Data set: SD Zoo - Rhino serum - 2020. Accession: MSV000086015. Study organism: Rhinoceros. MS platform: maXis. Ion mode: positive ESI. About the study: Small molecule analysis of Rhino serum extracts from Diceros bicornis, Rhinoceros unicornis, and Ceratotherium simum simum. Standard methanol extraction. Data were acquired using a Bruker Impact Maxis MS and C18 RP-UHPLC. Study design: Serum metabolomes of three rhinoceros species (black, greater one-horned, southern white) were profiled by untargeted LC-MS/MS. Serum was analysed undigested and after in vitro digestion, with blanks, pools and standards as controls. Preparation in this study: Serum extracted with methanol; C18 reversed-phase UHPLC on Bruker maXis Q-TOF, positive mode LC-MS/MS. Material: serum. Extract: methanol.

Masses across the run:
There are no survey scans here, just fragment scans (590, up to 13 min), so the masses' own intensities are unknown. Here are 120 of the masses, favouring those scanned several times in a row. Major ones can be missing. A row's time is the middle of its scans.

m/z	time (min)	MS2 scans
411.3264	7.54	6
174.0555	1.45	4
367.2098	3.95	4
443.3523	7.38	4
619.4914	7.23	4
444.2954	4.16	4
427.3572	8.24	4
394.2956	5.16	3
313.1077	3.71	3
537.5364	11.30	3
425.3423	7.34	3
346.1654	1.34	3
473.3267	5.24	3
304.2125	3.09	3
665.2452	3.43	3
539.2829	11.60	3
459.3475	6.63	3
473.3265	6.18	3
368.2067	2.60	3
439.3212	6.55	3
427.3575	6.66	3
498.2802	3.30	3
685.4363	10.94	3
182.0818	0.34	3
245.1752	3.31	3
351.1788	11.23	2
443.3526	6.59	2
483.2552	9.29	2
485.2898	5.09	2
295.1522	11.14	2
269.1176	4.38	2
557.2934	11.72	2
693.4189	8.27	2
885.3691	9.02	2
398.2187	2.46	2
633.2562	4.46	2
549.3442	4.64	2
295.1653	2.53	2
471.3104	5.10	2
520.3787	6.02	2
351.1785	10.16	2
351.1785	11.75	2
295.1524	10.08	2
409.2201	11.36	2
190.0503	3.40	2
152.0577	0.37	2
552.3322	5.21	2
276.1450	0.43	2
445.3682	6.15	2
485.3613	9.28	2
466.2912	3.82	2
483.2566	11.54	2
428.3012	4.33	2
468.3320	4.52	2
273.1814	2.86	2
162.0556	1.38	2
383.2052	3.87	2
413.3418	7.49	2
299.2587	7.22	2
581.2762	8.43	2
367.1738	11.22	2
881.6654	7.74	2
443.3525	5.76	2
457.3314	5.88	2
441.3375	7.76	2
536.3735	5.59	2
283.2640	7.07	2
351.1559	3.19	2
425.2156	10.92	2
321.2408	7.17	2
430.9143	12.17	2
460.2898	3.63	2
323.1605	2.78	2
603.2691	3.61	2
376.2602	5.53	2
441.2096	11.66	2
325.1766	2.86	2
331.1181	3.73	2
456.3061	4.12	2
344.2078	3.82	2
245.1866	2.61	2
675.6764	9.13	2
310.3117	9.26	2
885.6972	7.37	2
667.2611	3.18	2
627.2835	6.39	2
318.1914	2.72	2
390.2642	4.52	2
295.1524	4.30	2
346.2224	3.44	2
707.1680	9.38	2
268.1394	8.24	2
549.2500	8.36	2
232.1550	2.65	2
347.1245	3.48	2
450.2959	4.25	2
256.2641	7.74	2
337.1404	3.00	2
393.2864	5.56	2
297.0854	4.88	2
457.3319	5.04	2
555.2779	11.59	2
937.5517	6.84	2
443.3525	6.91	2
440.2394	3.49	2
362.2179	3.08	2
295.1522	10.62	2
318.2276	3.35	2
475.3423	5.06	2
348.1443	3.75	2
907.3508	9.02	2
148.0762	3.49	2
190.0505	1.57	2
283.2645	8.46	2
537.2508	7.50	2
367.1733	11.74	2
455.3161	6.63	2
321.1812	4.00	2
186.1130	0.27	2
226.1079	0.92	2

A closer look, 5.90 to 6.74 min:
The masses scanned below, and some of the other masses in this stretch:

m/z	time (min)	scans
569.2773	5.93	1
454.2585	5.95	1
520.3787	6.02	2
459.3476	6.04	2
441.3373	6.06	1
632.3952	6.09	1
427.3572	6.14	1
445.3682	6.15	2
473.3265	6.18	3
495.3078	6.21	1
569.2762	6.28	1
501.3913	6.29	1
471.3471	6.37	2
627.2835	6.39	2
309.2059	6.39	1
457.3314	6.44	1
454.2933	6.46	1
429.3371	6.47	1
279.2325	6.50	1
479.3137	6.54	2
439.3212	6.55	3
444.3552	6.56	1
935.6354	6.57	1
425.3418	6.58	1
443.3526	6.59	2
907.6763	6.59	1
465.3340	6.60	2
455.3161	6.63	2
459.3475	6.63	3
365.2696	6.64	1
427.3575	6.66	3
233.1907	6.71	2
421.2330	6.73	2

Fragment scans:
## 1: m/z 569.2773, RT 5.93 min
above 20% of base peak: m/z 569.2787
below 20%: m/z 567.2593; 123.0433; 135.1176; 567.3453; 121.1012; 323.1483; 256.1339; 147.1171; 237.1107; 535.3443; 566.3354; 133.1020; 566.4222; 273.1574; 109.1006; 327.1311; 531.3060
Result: By mass alone: 147.1171 C11H15+, 135.1176 C10H15+, 133.1020 C10H13+.

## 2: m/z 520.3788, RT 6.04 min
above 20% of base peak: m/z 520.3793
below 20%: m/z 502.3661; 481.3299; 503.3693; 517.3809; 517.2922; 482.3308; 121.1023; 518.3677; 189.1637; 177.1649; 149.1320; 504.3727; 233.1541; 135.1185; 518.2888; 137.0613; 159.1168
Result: By mass alone: 135.1185 C10H15+, 121.1023 C9H13+.

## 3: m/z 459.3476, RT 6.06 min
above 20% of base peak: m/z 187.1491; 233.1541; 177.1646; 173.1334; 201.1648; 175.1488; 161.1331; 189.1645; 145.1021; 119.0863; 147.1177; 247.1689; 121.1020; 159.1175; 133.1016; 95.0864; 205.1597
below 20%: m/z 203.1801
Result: Assigned product ions: 233.1541 C15H21O2+, 187.1491 C14H19+, 177.1646 C13H21+, 173.1334 C13H17+. Likely formula C29H46O4 ([M+H]+, ion C29H47O4+). Class: Prenol lipids.

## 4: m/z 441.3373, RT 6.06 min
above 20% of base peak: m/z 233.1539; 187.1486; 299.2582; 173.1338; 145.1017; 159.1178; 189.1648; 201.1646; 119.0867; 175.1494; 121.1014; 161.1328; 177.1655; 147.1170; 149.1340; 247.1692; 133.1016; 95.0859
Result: Comes out with scan 3, and together they fit one molecule, C29H46O4, as [M+H]+ there and [M+H-H2O]+ here. The ion is then C29H45O3+.

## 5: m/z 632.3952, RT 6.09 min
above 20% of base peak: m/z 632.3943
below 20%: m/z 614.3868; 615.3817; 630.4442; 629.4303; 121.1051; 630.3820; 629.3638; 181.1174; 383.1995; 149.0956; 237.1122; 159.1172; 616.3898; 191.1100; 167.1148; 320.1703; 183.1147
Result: Precursor loses H2O to 614.3868. By mass alone: 159.1172 C12H15+.

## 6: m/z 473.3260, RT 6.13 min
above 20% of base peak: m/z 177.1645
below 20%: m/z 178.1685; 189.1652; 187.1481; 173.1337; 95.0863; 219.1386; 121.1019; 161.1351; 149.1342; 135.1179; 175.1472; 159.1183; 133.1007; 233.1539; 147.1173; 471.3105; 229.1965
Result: Peaks explained: 219.1386 C14H19O2+, 189.1652 C14H21+, 187.1481 C14H19+, 177.1645 C13H21+, 173.1337 C13H17+, 95.0863 C7H11+. Likely formula C29H44O5 ([M+H]+, ion C29H45O5+).

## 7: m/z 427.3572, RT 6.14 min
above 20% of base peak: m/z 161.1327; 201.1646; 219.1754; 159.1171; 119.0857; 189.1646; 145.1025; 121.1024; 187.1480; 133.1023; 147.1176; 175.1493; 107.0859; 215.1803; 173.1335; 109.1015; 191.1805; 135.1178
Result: Ion formula C29H47O2+; adduct and structure open. Class: Prenol lipids.

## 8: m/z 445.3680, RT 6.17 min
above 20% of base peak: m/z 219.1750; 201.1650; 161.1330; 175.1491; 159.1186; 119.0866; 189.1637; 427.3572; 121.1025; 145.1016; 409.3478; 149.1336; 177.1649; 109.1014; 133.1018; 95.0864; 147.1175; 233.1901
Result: Fragments: 219.1750 C15H23O+, 201.1650 C15H21+, 161.1330 C12H17+. Likely formula C29H48O3 ([M+H]+, ion C29H49O3+).

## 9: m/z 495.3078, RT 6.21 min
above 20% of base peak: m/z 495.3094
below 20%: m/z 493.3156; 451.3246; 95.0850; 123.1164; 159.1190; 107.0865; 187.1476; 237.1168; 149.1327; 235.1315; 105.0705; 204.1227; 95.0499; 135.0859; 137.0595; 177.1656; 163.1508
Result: Elutes with scan 6, and the two masses fit one molecule, C29H44O5, as [M+H]+ there and [M+Na]+ here. That would make the ion C29H44NaO5+.

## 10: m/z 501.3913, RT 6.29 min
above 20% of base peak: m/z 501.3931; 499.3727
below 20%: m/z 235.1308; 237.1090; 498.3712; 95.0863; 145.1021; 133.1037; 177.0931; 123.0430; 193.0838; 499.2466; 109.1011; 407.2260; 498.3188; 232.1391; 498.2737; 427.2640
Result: By mass alone: 145.1021 C11H13+, 95.0863 C7H11+.

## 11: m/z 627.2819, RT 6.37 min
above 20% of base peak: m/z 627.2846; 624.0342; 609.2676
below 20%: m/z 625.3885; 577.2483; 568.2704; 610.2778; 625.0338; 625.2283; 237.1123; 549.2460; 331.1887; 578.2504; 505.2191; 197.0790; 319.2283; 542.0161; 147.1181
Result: By mass alone: 147.1181 C11H15+.

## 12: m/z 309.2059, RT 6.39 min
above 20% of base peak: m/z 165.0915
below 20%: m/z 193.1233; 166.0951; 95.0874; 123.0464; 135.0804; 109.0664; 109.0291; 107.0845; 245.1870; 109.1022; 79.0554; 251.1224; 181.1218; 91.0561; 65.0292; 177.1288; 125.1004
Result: Likely formula C18H28O4 ([M+H]+, ion C18H29O4+).

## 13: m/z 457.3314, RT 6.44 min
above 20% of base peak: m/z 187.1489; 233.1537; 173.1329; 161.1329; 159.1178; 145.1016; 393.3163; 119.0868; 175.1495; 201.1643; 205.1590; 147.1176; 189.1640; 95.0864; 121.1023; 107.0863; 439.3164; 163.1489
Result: Fragment formulas: 233.1537 C15H21O2+, 187.1489 C14H19+, 173.1329 C13H17+, 161.1329 C12H17+, 159.1178 C12H15+, 145.1016 C11H13+. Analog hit: Platanic acid | CC(=O)C1CCC2(C(=O)O)CCC3(C)C(CCC4C5(C)CCC(O)C(C)(C)C5CCC43C)C12 | [M+H]+ | delta -2.0157 | -H2. So [M+H]+ of C29H44O4. The link is tentative.

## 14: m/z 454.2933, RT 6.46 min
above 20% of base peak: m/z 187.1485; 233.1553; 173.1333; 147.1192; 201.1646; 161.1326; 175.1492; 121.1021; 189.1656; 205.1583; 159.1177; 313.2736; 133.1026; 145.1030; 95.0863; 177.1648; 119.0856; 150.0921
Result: Lipid: LPE 16:0 (C21H44NO7P, [M+H]+).

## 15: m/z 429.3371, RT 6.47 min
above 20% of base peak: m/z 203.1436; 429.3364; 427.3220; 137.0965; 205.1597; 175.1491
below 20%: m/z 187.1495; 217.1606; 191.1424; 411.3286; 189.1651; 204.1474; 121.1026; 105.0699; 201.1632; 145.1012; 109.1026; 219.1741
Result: Ion formula C28H45O3+; adduct and structure open.

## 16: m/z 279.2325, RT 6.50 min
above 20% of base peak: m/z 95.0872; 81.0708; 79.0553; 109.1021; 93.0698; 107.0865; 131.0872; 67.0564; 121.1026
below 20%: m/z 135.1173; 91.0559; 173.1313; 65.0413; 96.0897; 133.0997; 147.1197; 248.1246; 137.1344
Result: Ion formula C18H31O2+; adduct and structure open. Class: Fatty Acyls.

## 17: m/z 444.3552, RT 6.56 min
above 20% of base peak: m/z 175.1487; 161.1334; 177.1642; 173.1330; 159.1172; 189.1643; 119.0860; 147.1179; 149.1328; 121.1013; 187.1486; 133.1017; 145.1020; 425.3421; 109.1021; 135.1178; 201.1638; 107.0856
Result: Ion formula C29H47O3+; adduct and structure open. What was isolated is the M+1 isotope of that ion.

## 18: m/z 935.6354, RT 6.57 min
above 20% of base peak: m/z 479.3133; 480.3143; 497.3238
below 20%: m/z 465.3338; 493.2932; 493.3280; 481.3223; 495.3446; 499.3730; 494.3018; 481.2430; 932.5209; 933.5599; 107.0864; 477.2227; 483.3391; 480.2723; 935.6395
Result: Ion formula probably C58H88NaO8+. This ion alone may not settle the call.

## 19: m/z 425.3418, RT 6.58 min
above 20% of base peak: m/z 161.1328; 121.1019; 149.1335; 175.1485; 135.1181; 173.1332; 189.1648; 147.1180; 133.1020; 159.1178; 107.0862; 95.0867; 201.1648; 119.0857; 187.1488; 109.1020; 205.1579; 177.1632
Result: Ion formula C29H45O2+; adduct and structure open.

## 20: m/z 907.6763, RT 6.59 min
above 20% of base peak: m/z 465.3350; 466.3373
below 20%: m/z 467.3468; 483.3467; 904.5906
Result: Ion formula probably C58H92NaO6+.

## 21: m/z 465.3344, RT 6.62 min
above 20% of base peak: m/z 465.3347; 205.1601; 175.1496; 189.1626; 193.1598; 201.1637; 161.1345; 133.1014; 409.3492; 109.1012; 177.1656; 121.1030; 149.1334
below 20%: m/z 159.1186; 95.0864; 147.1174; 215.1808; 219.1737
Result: Fragments: 205.1601 C14H21O+, 175.1496 C13H19+. Likely formula C29H46O3 ([M+Na]+, ion C29H46NaO3+).

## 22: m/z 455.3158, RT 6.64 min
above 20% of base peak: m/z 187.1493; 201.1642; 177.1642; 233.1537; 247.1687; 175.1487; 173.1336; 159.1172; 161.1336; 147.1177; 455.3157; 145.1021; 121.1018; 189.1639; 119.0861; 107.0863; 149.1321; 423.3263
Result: Fragment formulas: 233.1537 C15H21O2+, 201.1642 C15H21+, 187.1493 C14H19+, 177.1642 C13H21+, 175.1487 C13H19+, 173.1336 C13H17+. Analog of Platanic acid (CC(=O)C1CCC2(C(=O)O)CCC3(C)C(CCC4C5(C)CCC(O)C(C)(C)C5CCC43C)C12); mass difference -4.0313, -H4. Likely C29H42O4, observed as [M+H]+. The scaffold is a hypothesis.

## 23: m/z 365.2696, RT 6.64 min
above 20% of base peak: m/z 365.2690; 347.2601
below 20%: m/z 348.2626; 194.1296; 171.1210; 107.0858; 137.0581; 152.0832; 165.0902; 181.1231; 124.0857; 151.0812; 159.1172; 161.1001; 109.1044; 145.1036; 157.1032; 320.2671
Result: Precursor loses H2O to 347.2601. Likely formula C22H36O4 ([M+H]+, ion C22H37O4+). A better scan would help confirm this.

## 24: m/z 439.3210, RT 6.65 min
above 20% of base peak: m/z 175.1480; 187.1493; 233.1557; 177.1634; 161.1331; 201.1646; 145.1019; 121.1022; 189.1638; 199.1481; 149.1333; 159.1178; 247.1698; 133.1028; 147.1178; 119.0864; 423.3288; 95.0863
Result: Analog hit: 3-Hydroxy-11-ursen-28,13-olide | CC1CCC23CCC4(C)C5(C)CCC6C(C)(C)C(O)CCC6(C)C5C=CC4(OC2=O)C3C1C | [M+H-H2O]+ | delta +1.9793 | +O -CH2. That gives C29H43O3+. The link is tentative.

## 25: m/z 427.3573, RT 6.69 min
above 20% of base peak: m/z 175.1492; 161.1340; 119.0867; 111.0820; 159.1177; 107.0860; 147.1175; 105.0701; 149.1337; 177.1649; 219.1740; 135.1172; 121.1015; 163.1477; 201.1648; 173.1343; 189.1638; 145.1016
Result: Peaks explained: 175.1492 C13H19+, 161.1340 C12H17+, 159.1177 C12H15+, 119.0867 C9H11+, 111.0820 C7H11O+, 107.0860 C8H11+. Ion formula C29H47O2+; adduct and structure open.

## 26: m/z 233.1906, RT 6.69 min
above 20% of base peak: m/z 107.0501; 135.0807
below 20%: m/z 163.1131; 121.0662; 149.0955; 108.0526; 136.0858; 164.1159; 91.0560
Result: Ion formula C16H25O+; adduct and structure open.

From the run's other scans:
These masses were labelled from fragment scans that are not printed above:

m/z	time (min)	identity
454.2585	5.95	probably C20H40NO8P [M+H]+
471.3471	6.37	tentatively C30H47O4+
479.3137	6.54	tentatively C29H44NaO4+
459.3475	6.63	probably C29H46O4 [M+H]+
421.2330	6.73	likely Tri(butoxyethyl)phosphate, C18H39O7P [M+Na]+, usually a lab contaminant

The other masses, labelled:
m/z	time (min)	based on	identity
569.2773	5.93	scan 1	unknown
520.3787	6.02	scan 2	unknown
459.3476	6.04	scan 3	probably C29H46O4 [M+H]+
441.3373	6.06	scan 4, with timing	probably [M+H-H2O]+ of the molecule that gives 459.3476 (C29H46O4)
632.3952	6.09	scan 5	unknown
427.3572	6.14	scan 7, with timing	probably [M+H-H2O]+ of the molecule that gives 445.3682 (C29H48O3)
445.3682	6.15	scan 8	probably C29H48O3 [M+H]+
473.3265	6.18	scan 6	probably C29H44O5 [M+H]+
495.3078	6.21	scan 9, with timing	probably [M+Na]+ of the molecule that gives 473.3265 (C29H44O5)
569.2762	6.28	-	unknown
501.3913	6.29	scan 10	unknown
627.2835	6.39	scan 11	unknown
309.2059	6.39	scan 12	probably C18H28O4 [M+H]+
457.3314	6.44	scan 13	probably C29H44O4 [M+H]+
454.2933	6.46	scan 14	LPE 16:0, C21H44NO7P [M+H]+
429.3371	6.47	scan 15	C28H45O3+
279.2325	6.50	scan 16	C18H31O2+
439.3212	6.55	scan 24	C29H43O3+
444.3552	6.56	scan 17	perhaps an isotope peak of C29H47O3+
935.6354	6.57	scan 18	tentatively C58H88NaO8+
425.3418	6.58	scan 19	C29H45O2+
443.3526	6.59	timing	probably [M+H]+ of the molecule that gives 465.3340 (C29H46O3)
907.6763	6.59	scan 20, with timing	probably [2M+Na]+ of the molecule that gives 465.3340 (C29H46O3)
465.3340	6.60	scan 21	probably C29H46O3 [M+Na]+
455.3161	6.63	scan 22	probably C29H42O4 [M+H]+
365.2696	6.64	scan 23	probably C22H36O4 [M+H]+
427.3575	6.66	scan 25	C29H47O2+
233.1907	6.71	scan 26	C16H25O+

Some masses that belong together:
- At 6.04 min, 2 masses probably come from one molecule, C29H46O4: 459.3476 [M+H]+ and 441.3373 [M+H-H2O]+.
- At 6.15 min, 2 masses probably come from one molecule, C29H48O3: 445.3682 [M+H]+ and 427.3572 [M+H-H2O]+.
- At 6.18 min, 2 masses probably come from one molecule, C29H44O5: 473.3265 [M+H]+ and 495.3078 [M+Na]+.
- At 6.60 min, 3 masses probably come from one molecule, C29H46O3: 465.3340 [M+Na]+, 443.3526 [M+H]+ and 907.6763 [2M+Na]+.